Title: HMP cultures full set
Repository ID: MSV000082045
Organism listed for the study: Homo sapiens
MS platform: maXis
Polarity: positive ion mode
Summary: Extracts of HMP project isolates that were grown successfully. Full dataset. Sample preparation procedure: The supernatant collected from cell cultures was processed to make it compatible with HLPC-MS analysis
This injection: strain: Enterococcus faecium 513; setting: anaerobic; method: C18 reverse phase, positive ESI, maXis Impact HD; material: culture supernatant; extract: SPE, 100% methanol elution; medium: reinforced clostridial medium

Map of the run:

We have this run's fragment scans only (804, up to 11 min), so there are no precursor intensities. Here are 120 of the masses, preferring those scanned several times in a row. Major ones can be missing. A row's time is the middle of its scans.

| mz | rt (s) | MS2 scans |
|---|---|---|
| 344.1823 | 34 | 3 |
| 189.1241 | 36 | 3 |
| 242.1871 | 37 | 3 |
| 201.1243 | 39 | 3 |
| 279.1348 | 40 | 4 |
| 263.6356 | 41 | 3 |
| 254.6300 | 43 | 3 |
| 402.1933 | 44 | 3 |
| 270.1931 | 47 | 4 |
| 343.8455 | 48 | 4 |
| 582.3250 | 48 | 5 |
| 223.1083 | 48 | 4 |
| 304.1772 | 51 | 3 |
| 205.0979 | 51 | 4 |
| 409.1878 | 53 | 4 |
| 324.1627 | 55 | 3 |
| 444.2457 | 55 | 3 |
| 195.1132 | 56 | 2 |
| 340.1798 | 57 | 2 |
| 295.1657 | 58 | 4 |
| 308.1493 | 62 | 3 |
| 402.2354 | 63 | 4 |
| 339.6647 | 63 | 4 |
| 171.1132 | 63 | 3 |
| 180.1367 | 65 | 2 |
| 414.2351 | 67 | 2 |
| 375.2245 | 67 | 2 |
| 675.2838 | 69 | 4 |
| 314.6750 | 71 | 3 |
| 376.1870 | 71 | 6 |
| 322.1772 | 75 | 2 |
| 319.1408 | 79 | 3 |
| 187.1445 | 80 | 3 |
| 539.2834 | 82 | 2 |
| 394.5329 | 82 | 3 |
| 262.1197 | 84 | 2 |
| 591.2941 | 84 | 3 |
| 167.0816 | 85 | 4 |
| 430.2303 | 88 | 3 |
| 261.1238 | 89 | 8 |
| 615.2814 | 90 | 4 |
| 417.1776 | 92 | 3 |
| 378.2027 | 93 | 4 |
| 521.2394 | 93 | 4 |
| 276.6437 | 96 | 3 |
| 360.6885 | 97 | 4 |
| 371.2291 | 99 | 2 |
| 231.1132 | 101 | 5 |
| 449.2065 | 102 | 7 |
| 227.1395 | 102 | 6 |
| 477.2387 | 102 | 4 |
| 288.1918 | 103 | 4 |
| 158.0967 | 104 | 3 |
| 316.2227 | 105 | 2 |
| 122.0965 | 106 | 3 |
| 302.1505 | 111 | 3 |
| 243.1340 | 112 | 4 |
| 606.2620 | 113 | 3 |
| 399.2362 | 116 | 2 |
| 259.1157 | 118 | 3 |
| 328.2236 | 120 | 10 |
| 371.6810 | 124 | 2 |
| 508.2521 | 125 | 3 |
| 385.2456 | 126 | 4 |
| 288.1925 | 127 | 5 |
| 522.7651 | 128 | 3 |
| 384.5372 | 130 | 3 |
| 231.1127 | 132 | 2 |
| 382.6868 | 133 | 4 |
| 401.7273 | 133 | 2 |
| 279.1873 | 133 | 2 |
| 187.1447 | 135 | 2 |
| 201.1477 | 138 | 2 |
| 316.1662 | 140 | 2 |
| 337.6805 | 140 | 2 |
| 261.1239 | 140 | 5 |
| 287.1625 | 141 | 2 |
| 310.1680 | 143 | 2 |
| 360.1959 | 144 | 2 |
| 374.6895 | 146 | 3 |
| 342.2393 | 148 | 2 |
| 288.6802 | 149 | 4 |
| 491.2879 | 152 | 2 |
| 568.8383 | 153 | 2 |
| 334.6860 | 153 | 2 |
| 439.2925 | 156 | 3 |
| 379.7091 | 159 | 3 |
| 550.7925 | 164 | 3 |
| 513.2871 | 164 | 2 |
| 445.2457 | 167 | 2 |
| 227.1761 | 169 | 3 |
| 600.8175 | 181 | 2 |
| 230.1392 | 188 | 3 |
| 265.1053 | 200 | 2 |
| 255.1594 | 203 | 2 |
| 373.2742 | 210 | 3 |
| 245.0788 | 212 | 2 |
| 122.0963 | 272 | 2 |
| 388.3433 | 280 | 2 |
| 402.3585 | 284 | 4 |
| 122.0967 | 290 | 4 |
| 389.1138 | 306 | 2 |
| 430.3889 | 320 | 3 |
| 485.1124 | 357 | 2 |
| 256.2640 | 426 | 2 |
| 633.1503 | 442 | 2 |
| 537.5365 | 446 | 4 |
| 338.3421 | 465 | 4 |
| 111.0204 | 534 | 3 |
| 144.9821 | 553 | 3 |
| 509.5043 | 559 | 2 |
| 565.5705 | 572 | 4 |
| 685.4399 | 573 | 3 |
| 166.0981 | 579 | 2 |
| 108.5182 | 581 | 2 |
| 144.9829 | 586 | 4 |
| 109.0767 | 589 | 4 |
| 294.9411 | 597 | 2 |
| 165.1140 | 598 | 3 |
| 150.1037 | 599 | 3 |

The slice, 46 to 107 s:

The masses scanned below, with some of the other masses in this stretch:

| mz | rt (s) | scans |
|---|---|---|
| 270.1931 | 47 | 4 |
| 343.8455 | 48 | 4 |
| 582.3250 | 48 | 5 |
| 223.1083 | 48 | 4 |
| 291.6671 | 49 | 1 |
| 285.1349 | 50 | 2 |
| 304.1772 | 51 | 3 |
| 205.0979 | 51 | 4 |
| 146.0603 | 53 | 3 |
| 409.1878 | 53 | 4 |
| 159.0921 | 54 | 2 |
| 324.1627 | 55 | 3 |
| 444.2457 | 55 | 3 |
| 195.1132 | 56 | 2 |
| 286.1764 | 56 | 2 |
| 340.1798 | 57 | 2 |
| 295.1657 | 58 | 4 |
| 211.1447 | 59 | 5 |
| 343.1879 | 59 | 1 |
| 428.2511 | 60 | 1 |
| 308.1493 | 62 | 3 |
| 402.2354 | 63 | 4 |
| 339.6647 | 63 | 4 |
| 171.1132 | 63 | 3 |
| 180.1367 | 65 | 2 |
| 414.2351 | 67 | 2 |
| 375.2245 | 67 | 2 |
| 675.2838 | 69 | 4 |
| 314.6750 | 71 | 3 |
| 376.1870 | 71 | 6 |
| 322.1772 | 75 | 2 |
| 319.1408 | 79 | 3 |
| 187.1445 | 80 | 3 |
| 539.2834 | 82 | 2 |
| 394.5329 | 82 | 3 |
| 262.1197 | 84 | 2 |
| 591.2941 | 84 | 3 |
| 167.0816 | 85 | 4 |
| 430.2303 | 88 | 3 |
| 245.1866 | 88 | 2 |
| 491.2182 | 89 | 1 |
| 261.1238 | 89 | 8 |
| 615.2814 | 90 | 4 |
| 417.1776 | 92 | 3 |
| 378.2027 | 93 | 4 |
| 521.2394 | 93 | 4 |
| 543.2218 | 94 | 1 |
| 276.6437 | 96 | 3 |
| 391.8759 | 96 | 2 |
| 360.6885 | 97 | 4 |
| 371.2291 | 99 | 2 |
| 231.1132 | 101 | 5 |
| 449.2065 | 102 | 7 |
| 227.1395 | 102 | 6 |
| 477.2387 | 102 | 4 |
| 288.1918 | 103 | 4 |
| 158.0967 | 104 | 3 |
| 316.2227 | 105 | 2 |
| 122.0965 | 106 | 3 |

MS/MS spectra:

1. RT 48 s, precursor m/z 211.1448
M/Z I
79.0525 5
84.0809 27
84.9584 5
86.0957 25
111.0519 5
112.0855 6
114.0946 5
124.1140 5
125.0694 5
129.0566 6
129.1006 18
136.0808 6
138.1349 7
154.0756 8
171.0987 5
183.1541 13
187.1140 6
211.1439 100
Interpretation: Tentative composition C11H19N2O2+.

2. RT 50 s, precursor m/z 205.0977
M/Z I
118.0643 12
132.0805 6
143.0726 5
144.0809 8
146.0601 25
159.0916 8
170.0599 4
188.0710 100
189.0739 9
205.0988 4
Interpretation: C11H12N2O2, seen as [M+H]+. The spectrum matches Tryptophan, NC(Cc1c[nH]c2ccccc12)C(=O)O (MSI level 2). Alternative with the same formula: O=C(O)CNCc1c[nH]c2ccccc12.
Peak assignments: 118.0643 = C8H8N+ (C3H5NO2 lost) | 132.0805 = C9H10N+ (C2H3NO2 lost) | 144.0809 = C10H10N+ (CH3NO2 lost) | 146.0601 = C9H8NO+ (C2H5NO lost) | 159.0916 = C10H11N2+ (CH2O2 lost) | 170.0599 = C11H8NO+ (H2O + NH3 lost) | 188.0710 = C11H10NO2+ (NH3 lost) | 205.0988 = C11H13N2O2+ (precursor)

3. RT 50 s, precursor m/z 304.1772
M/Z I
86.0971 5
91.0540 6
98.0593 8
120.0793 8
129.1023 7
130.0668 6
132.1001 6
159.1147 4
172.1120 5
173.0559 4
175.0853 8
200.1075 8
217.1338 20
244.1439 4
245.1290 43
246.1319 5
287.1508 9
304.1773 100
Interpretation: [M+H]+ of C15H21N5O2; probably N=C(N)NCCCC1NC(=O)C(Cc2ccccc2)NC1=O or a near isomer. (p = 0.73).
Peak assignments: 86.0971 = C5H12N+ | 91.0540 = C7H7+ | 98.0593 = C5H8NO+ | 129.1023 = C6H13N2O+ | 172.1120 = C12H14N+ | 200.1075 = C13H14NO+ | 217.1338 = C13H17N2O+ (C2H5N3O lost) | 244.1439 = C14H18N3O+ (CH4N2O lost) | 245.1290 = C14H17N2O2+ (CH5N3 lost) | 287.1508 = C15H19N4O2+ (NH3 lost) | 304.1773 = C15H22N5O2+ (precursor)

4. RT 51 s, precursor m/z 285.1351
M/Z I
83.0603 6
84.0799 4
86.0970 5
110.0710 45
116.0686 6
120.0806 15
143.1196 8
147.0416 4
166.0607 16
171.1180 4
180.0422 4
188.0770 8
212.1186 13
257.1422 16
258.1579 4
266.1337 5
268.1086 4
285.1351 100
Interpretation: Tentatively CYCLO(-HIS-PHE), O=C1NC(Cc2cnc[nH]2)C(=O)NC1Cc1ccccc1 or a related isomer (C15H16N4O2, [M+H]+). (p = 0.58).
Peak assignments: 83.0603 = C4H7N2+ | 84.0799 = C5H10N+ | 86.0970 = C5H12N+ | 110.0710 = C5H8N3+ | 120.0806 = C8H10N+ | 166.0607 = C7H8N3O2+ | 171.1180 = C13H15+ | 212.1186 = C13H14N3+ (C2H3NO2 lost) | 268.1086 = C15H14N3O2+ (NH3 lost) | 285.1351 = C15H17N4O2+ (precursor)

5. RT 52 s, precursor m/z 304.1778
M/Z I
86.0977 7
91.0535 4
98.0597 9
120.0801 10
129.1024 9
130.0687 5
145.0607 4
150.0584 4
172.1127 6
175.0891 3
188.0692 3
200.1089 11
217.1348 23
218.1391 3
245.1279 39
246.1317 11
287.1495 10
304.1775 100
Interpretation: [M+H]+ of C15H21N5O2; probably N=C(N)NCCCC1NC(=O)C(Cc2ccccc2)NC1=O or a near isomer. (p = 0.76).
Peak assignments: 91.0535 = C7H7+ | 98.0597 = C5H8NO+ | 120.0801 = C8H10N+ | 129.1024 = C6H13N2O+ | 172.1127 = C12H14N+ | 217.1348 = C13H17N2O+ (C2H5N3O lost) | 245.1279 = C14H17N2O2+ (CH5N3 lost) | 287.1495 = C15H19N4O2+ (NH3 lost)

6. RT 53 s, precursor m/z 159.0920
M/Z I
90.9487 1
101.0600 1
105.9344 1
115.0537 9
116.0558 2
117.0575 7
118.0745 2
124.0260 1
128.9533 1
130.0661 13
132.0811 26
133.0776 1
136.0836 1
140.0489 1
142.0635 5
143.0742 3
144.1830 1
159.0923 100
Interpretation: Likely formula C10H10N2 ([M+H]+, ion C10H11N2+). (p = 0.91).
Peak assignments: 115.0537 = C9H7+ (CH4N2 lost) | 117.0575 = C8H7N+• | 130.0661 = C9H8N+ (CH3N lost) | 132.0811 = C9H10N+ (HCN lost) | 143.0742 = C10H9N+• | 159.0923 = C10H11N2+ (precursor)
Candidates for C10H10N2 [M+H]+, with the chance of each: 1,2,3,4-tetrahydropyrrolo[2,3-b]indole, c1ccc2c3c([nH]c2c1)NCC3 (39%) | 3-(aziridin-2-yl)-1H-indole, c1ccc2c(C3CN3)c[nH]c2c1 (10%) | 2-(1H-indol-3-yl)ethanimine, N=CCc1c[nH]c2ccccc12 (6%) | something else (45%)

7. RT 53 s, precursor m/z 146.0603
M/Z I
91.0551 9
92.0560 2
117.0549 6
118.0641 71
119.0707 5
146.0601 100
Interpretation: Ion formula C9H8NO+; adduct and structure open. This scan alone may not settle the call. (p = 0.93).
Peak assignments: 91.0551 = C7H7+ (C2HNO lost) | 118.0641 = C8H8N+ (CO lost) | 146.0601 = C9H8NO+ (precursor)

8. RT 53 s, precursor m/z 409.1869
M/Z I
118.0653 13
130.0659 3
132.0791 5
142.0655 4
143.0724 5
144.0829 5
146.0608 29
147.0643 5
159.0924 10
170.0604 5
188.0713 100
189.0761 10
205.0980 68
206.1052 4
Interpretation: Elutes with scan 2, and together they fit one molecule, C11H12N2O2, as [M+H]+ there and [2M+H]+ here. So this ion is probably C22H25N4O4+.
Peak assignments: 118.0653 = C8H8N+ | 142.0655 = C10H8N+ | 146.0608 = C9H8NO+ | 159.0924 = C10H11N2+ | 170.0604 = C11H8NO+ | 188.0713 = C11H10NO2+ | 205.0980 = C11H13N2O2+

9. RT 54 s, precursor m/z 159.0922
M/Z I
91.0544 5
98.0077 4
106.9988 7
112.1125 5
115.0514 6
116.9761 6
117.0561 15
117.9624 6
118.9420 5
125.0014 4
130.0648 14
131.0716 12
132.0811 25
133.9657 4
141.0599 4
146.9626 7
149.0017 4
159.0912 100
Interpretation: Likely formula C10H10N2 ([M+H]+, ion C10H11N2+).

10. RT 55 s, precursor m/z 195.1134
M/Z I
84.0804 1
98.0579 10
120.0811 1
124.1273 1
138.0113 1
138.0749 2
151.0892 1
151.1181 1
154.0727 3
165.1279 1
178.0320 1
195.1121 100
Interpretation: Ion formula C10H15N2O2+; adduct and structure open. This scan alone may not settle the call.

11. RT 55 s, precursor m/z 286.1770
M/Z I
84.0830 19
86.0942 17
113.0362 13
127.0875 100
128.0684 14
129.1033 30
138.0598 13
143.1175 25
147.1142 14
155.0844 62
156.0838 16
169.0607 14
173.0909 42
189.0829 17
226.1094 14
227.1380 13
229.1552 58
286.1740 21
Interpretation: Likely formula C13H23N3O4 ([M+H]+, ion C13H24N3O4+). This scan alone may not settle the call. (p = 0.88).
Peak assignments: 127.0875 = C6H11N2O+ | 129.1033 = C6H13N2O+ | 143.1175 = C7H15N2O+ | 155.0844 = C12H11+ | 169.0607 = C7H9N2O3+ | 173.0909 = C7H13N2O3+ | 227.1380 = C11H19N2O3+ (C2H5NO lost) | 229.1552 = C11H21N2O3+ (C2H3NO lost) | 286.1740 = C13H24N3O4+ (precursor)

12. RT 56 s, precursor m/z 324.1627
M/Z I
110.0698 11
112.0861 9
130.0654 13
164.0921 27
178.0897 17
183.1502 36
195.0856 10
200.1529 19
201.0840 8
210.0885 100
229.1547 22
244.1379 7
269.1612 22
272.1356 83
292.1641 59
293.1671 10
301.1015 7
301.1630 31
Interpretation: Small ions: 130.0654 C9H8N+.

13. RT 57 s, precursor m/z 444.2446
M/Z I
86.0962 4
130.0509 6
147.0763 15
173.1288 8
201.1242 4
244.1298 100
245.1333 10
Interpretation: Likely formula C19H33N5O7 ([M+H]+, ion C19H34N5O7+). (p = 0.99).
Peak assignments: 130.0509 = C5H8NO3+ | 147.0763 = C5H11N2O3+ | 173.1288 = C8H17N2O2+ | 244.1298 = C10H18N3O4+
Candidates for C19H33N5O7 [M+H]+, with the chance of each: CCC(C)C(NC(=O)C(N)CO)C(=O)N1CCCC1C(=O)NC(CCC(N)=O)C(=O)O (in silico) (13%) | CC(C)CC(NC(=O)C(N)CO)C(=O)N1CCCC1C(=O)NC(CCC(N)=O)C(=O)O (in silico) (6%) | something else (81%)

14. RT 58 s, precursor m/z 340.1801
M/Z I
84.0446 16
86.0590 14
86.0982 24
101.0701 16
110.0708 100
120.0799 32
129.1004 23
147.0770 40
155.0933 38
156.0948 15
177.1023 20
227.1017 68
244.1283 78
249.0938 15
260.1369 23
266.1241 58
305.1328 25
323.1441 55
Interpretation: Small ions: 101.0701 C4H9N2O+, 86.0590 C4H8NO+, 84.0446 C4H6NO+.

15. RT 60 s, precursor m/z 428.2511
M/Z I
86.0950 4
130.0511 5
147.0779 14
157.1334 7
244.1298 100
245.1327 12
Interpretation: Likely formula C19H33N5O6 ([M+H]+, ion C19H34N5O6+). (p = 1.00).
Peak assignments: 130.0511 = C5H8NO3+ | 147.0779 = C8H9N3+• | 157.1334 = C8H17N2O+ | 244.1298 = C10H18N3O4+
Candidates for C19H33N5O6 [M+H]+, with the chance of each: CCC(C)C(NC(=O)C(C)N)C(=O)N1CCCC1C(=O)NC(CCC(N)=O)C(=O)O (in silico) (14%) | CC(C)CC(NC(=O)C(C)N)C(=O)N1CCCC1C(=O)NC(CCC(N)=O)C(=O)O (in silico) (9%) | something else (77%)

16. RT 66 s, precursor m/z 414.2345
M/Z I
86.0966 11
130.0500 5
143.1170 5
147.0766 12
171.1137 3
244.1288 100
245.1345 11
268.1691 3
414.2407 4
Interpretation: Likely formula C18H31N5O6 ([M+H]+, ion C18H32N5O6+). (p = 0.96).
Peak assignments: 86.0966 = C5H12N+ | 130.0500 = C5H8NO3+ | 143.1170 = C7H15N2O+ | 147.0766 = C5H11N2O3+ | 244.1288 = C10H18N3O4+
Candidates for C18H31N5O6 [M+H]+, with the chance of each: CCC(C)C(NC(=O)CN)C(=O)N1CCCC1C(=O)NC(CCC(N)=O)C(=O)O (in silico) (11%) | CC(C)CC(NC(=O)CN)C(=O)N1CCCC1C(=O)NC(CCC(N)=O)C(=O)O (in silico) (5%) | something else (84%)

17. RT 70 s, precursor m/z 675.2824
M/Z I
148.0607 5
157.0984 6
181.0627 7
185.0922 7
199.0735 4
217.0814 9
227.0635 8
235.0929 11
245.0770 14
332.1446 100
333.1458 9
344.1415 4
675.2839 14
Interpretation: Ion formula C27H43N6O14+; adduct and structure open. (p = 0.99).
Peak assignments: 157.0984 = C7H13N2O2+ | 185.0922 = C8H13N2O3+ | 217.0814 = C8H13N2O5+

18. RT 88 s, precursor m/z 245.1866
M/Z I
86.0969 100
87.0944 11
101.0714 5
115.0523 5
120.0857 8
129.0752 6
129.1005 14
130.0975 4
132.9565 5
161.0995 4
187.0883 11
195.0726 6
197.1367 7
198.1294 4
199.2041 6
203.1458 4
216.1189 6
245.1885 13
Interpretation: Likely formula C12H24N2O3 ([M+H]+, ion C12H25N2O3+). (p = 0.94).
Peak assignments: 86.0969 = C5H12N+ | 101.0714 = C4H9N2O+ | 245.1885 = C12H25N2O3+ (precursor)
Candidates for C12H24N2O3 [M+H]+, with the chance of each: Leucylleucine, CC(C)CC(N)C(=O)NC(CC(C)C)C(=O)O (8%) | H-Leu-Ile-OH, CCC(C)C(NC(=O)C(N)CC(C)C)C(=O)O (6%) | H-Ile-Leu-OH, CCC(C)C(N)C(=O)NC(CC(C)C)C(=O)O (4%) | something else (82%)

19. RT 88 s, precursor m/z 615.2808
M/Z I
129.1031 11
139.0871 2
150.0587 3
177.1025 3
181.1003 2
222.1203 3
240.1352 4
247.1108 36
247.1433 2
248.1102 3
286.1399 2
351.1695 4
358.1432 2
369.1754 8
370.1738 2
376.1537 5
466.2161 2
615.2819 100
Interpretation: Likely formula C26H42N6O9S ([M+H]+, ion C26H43N6O9S+). (p = 0.93).
Peak assignments: 129.1031 = C6H13N2O+ | 139.0871 = C7H11N2O+ | 150.0587 = C5H12NO2S+ | 177.1025 = C10H13N2O+ | 222.1203 = C6H16N5O4+ | 240.1352 = C11H18N3O3+ | 247.1433 = C14H19N2O2+ | 248.1102 = C14H18NOS+ | 286.1399 = C12H20N3O5+ | 351.1695 = C13H27N4O5S+ | 466.2161 = C22H32N3O8+ | 615.2819 = C26H43N6O9S+ (precursor)
Candidates for C26H42N6O9S [M+H]+, with the chance of each: CSCCC(NC(=O)C1CCCN1C(=O)C(CCC(=O)O)NC(=O)C(CCCCN)NC(=O)C1CCC(=O)N1)C(=O)O (in silico) (23%) | something else (77%)

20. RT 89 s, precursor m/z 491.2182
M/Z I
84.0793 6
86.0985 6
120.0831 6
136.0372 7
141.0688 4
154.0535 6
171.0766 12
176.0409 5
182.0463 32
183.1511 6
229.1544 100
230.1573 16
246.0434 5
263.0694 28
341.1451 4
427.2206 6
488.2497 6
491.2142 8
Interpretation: Likely formula C20H34N4O8S ([M+H]+, ion C20H35N4O8S+). (p = 0.91).
Peak assignments: 120.0831 = C5H14NS+ | 141.0688 = C11H9+ | 154.0535 = C4H12NO3S+ | 171.0766 = C7H11N2O3+ | 229.1544 = C11H21N2O3+ | 246.0434 = C9H12NO5S+ | 491.2142 = C20H35N4O8S+ (precursor)

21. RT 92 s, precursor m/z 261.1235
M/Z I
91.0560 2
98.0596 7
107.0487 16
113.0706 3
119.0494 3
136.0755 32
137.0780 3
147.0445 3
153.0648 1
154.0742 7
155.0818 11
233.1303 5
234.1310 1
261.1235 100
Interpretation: Tentative: cyclo(tyrosyl-prolyl) (C14H16N2O3, [M+H]+), O=C1C(Cc2ccc(O)cc2)N=C(O)C2CCCN12, or a close isomer.
Peak assignments: 98.0596 = C5H8NO+ | 107.0487 = C7H7O+ | 113.0706 = C5H9N2O+ | 119.0494 = C8H7O+ | 136.0755 = C8H10NO+ | 147.0445 = C9H7O2+ | 153.0648 = C7H9N2O2+ | 154.0742 = C7H10N2O2+• | 155.0818 = C7H11N2O2+ | 233.1303 = C13H17N2O2+ (CO lost) | 261.1235 = C14H17N2O3+ (precursor)

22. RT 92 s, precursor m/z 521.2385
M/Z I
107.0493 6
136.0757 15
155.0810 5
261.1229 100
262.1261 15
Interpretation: Comes out with scan 21, and the two masses fit one molecule, C14H16N2O3, as [M+H]+ there and [2M+H]+ here. The ion is then C28H33N4O6+.
Peak assignments: 107.0493 = C7H7O+ | 136.0757 = C8H10NO+ | 155.0810 = C7H11N2O2+ | 261.1229 = C14H17N2O3+

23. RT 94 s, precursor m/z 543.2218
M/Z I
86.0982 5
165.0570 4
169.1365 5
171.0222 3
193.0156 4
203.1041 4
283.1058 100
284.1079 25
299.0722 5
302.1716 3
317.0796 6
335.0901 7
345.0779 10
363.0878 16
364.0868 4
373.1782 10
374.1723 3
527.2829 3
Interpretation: Ion formula C28H32N4NaO6+; adduct and structure open. (p = 0.98).
Peak assignments: 299.0722 = C20H11O3+ | 345.0779 = C21H13O5+ | 363.0878 = C21H15O6+

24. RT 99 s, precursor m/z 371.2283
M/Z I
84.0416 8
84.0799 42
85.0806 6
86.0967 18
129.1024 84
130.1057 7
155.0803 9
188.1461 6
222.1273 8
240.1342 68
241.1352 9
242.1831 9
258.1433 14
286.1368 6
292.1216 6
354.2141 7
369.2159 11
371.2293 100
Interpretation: Ion formula C17H31N4O5+; adduct and structure open. (p = 1.00).
Peak assignments: 84.0799 = C5H10N+ | 86.0967 = C5H12N+ | 129.1024 = C6H13N2O+ | 155.0803 = C7H11N2O2+ | 222.1273 = C16H16N+ | 240.1342 = C11H18N3O3+ | 258.1433 = C11H20N3O4+ | 371.2293 = C17H31N4O5+ (precursor)
Candidates, with the chance of each: Glu-Lys-Leu, CC(C)CC(NC(=O)C(CCCCN)NC(=O)C(N)CCC(=O)O)C(=O)O as [M+H-H2O]+ (6%) | CC(C)CC(NC(=O)C(CCCCN)NC(=O)C1CCC(=O)N1)C(=O)O as [M+H]+ (in silico) (4%) | Glu-Lys-Ile, CCC(C)C(NC(=O)C(CCCCN)NC(=O)C(N)CCC(=O)O)C(=O)O as [M+H-H2O]+ (4%) | something else (86%)

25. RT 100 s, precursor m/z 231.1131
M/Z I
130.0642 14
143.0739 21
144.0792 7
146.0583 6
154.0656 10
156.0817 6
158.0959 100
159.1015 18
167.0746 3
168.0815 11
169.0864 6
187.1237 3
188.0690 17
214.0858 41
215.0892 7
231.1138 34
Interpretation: Neutral formula C13H14N2O2 ([M+H]+); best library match Tetrahydroharman-3-carboxylic acid, SMILES CC1NC(C(=O)O)Cc2c1[nH]c1ccccc21.
Peak assignments: 130.0642 = C9H8N+ indolylmethyl (quinolinium) | 143.0739 = C10H9N+• | 154.0656 = C11H8N+ (C2H7NO2 lost) | 156.0817 = C11H10N+ (C2H5NO2 lost) | 158.0959 = C11H12N+ (C2H3NO2 lost) | 168.0815 = C12H10N+ (CH5NO2 lost) | 187.1237 = C12H15N2+ (CO2 lost) | 214.0858 = C13H12NO2+ (NH3 lost) | 231.1138 = C13H15N2O2+ (precursor)

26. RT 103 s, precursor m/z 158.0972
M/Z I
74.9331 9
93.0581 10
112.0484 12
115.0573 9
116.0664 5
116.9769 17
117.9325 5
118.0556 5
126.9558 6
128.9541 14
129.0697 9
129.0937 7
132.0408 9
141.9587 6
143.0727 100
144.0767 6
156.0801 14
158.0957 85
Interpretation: Ion formula C11H12N+; adduct and structure open. May be an in-source fragment. (p = 0.95).
Peak assignments: 129.0697 = C10H9+ (CH3N lost) | 143.0727 = C10H9N+• | 158.0957 = C11H12N+ (precursor)

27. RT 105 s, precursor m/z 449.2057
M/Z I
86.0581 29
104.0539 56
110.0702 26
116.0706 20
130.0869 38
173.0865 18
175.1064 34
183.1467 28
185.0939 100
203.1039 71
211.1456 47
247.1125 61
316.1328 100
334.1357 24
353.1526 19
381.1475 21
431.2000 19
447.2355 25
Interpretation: Likely formula C18H32N4O7S ([M+H]+, ion C18H33N4O7S+). (p = 0.91).
Peak assignments: 104.0539 = C4H10NS+ | 110.0702 = C5H8N3+ | 116.0706 = C5H10NO2+ | 130.0869 = C6H12NO2+ | 173.0865 = C6H13N4S+ | 175.1064 = C7H15N2O3+ | 185.0939 = C11H11N3+• | 203.1039 = C8H15N2O4+ | 211.1456 = C11H19N2O2+ | 247.1125 = C10H19N2O3S+ | 316.1328 = C13H22N3O4S+ | 334.1357 = C17H22N2O3S+• | 353.1526 = C17H25N2O4S+
Candidates for C18H32N4O7S [M+H]+, with the chance of each: CSCCC(NC(=O)C(NC(=O)C(N)C(C)O)C(C)O)C(=O)N1CCCC1C(=O)O (54%) | something else (46%)

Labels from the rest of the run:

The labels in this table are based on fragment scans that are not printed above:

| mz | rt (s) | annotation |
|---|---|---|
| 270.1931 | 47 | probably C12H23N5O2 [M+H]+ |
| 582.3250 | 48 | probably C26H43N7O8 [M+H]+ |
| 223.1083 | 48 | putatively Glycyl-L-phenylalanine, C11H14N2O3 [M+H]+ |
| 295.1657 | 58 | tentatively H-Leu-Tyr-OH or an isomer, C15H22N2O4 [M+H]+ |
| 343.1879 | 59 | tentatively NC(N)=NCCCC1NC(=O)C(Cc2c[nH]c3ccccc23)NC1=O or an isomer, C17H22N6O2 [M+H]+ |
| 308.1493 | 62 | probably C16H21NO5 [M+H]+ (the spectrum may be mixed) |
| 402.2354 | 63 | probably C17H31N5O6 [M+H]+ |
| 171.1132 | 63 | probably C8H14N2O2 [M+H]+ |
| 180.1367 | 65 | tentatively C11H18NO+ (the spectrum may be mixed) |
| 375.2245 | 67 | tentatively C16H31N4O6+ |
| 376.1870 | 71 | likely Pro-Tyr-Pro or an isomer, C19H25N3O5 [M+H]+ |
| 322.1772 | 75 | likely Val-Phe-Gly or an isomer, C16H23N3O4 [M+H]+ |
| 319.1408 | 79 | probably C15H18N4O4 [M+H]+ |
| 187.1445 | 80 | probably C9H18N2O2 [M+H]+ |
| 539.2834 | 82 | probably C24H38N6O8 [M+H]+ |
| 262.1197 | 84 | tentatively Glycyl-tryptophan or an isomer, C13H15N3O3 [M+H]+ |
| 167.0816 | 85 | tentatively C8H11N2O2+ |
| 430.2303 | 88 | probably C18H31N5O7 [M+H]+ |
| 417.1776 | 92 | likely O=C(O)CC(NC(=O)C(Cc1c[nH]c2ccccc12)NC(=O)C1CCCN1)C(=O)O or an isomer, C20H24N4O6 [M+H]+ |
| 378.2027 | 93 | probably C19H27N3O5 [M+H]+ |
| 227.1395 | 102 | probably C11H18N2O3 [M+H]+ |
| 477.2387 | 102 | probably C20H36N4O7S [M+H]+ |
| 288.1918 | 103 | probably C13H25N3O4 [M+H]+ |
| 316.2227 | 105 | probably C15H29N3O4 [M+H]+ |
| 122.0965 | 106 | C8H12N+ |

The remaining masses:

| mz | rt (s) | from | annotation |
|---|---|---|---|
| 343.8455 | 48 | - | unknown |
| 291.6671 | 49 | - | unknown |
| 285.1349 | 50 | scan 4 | tentatively CYCLO(-HIS-PHE) or an isomer, C15H16N4O2 [M+H]+ |
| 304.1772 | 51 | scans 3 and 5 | likely N=C(N)NCCCC1NC(=O)C(Cc2ccccc2)NC1=O or an isomer, C15H21N5O2 [M+H]+ |
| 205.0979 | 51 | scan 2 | putatively Tryptophan or an isomer, C11H12N2O2 [M+H]+ |
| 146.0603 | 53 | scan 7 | probably C9H8NO+ |
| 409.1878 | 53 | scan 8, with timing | probably [2M+H]+ of the molecule that gives 205.0979 (putatively Tryptophan or an isomer) |
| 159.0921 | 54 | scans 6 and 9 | probably C10H10N2 [M+H]+ |
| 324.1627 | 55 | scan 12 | unknown |
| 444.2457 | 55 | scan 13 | probably C19H33N5O7 [M+H]+ |
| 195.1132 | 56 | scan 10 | probably C10H15N2O2+ |
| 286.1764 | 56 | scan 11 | probably C13H23N3O4 [M+H]+ |
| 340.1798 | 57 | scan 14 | unknown |
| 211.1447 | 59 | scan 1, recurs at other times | tentatively C11H19N2O2+ (perhaps background, or a peak's tail) |
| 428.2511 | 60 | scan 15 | probably C19H33N5O6 [M+H]+ |
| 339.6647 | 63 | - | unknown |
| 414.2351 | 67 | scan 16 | probably C18H31N5O6 [M+H]+ |
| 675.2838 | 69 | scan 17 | C27H43N6O14+ |
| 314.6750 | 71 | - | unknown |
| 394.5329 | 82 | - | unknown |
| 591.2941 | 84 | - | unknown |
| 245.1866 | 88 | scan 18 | probably C12H24N2O3 [M+H]+ |
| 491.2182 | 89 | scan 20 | probably C20H34N4O8S [M+H]+ |
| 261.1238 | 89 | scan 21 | tentatively cyclo(tyrosyl-prolyl) or an isomer, C14H16N2O3 [M+H]+ |
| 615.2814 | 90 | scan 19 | probably C26H42N6O9S [M+H]+ |
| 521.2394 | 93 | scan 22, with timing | probably [2M+H]+ of the molecule that gives 261.1238 (tentatively cyclo(tyrosyl-prolyl) or an isomer) |
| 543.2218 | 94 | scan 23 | C28H32N4NaO6+ |
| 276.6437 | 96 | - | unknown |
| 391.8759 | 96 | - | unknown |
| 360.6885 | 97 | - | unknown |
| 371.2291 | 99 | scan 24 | C17H31N4O5+ |
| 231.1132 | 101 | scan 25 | putatively Tetrahydroharman-3-carboxylic acid, C13H14N2O2 [M+H]+ |
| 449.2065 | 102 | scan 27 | probably C18H32N4O7S [M+H]+ |
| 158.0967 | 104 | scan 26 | C11H12N+ |

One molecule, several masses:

- At 51 s, 2 masses probably come from one molecule, putatively Tryptophan or an isomer (C11H12N2O2): 205.0979 [M+H]+ and 409.1878 [2M+H]+.
- At 89 s, 2 masses probably come from one molecule, tentatively cyclo(tyrosyl-prolyl) or an isomer (C14H16N2O3): 261.1238 [M+H]+ and 521.2394 [2M+H]+.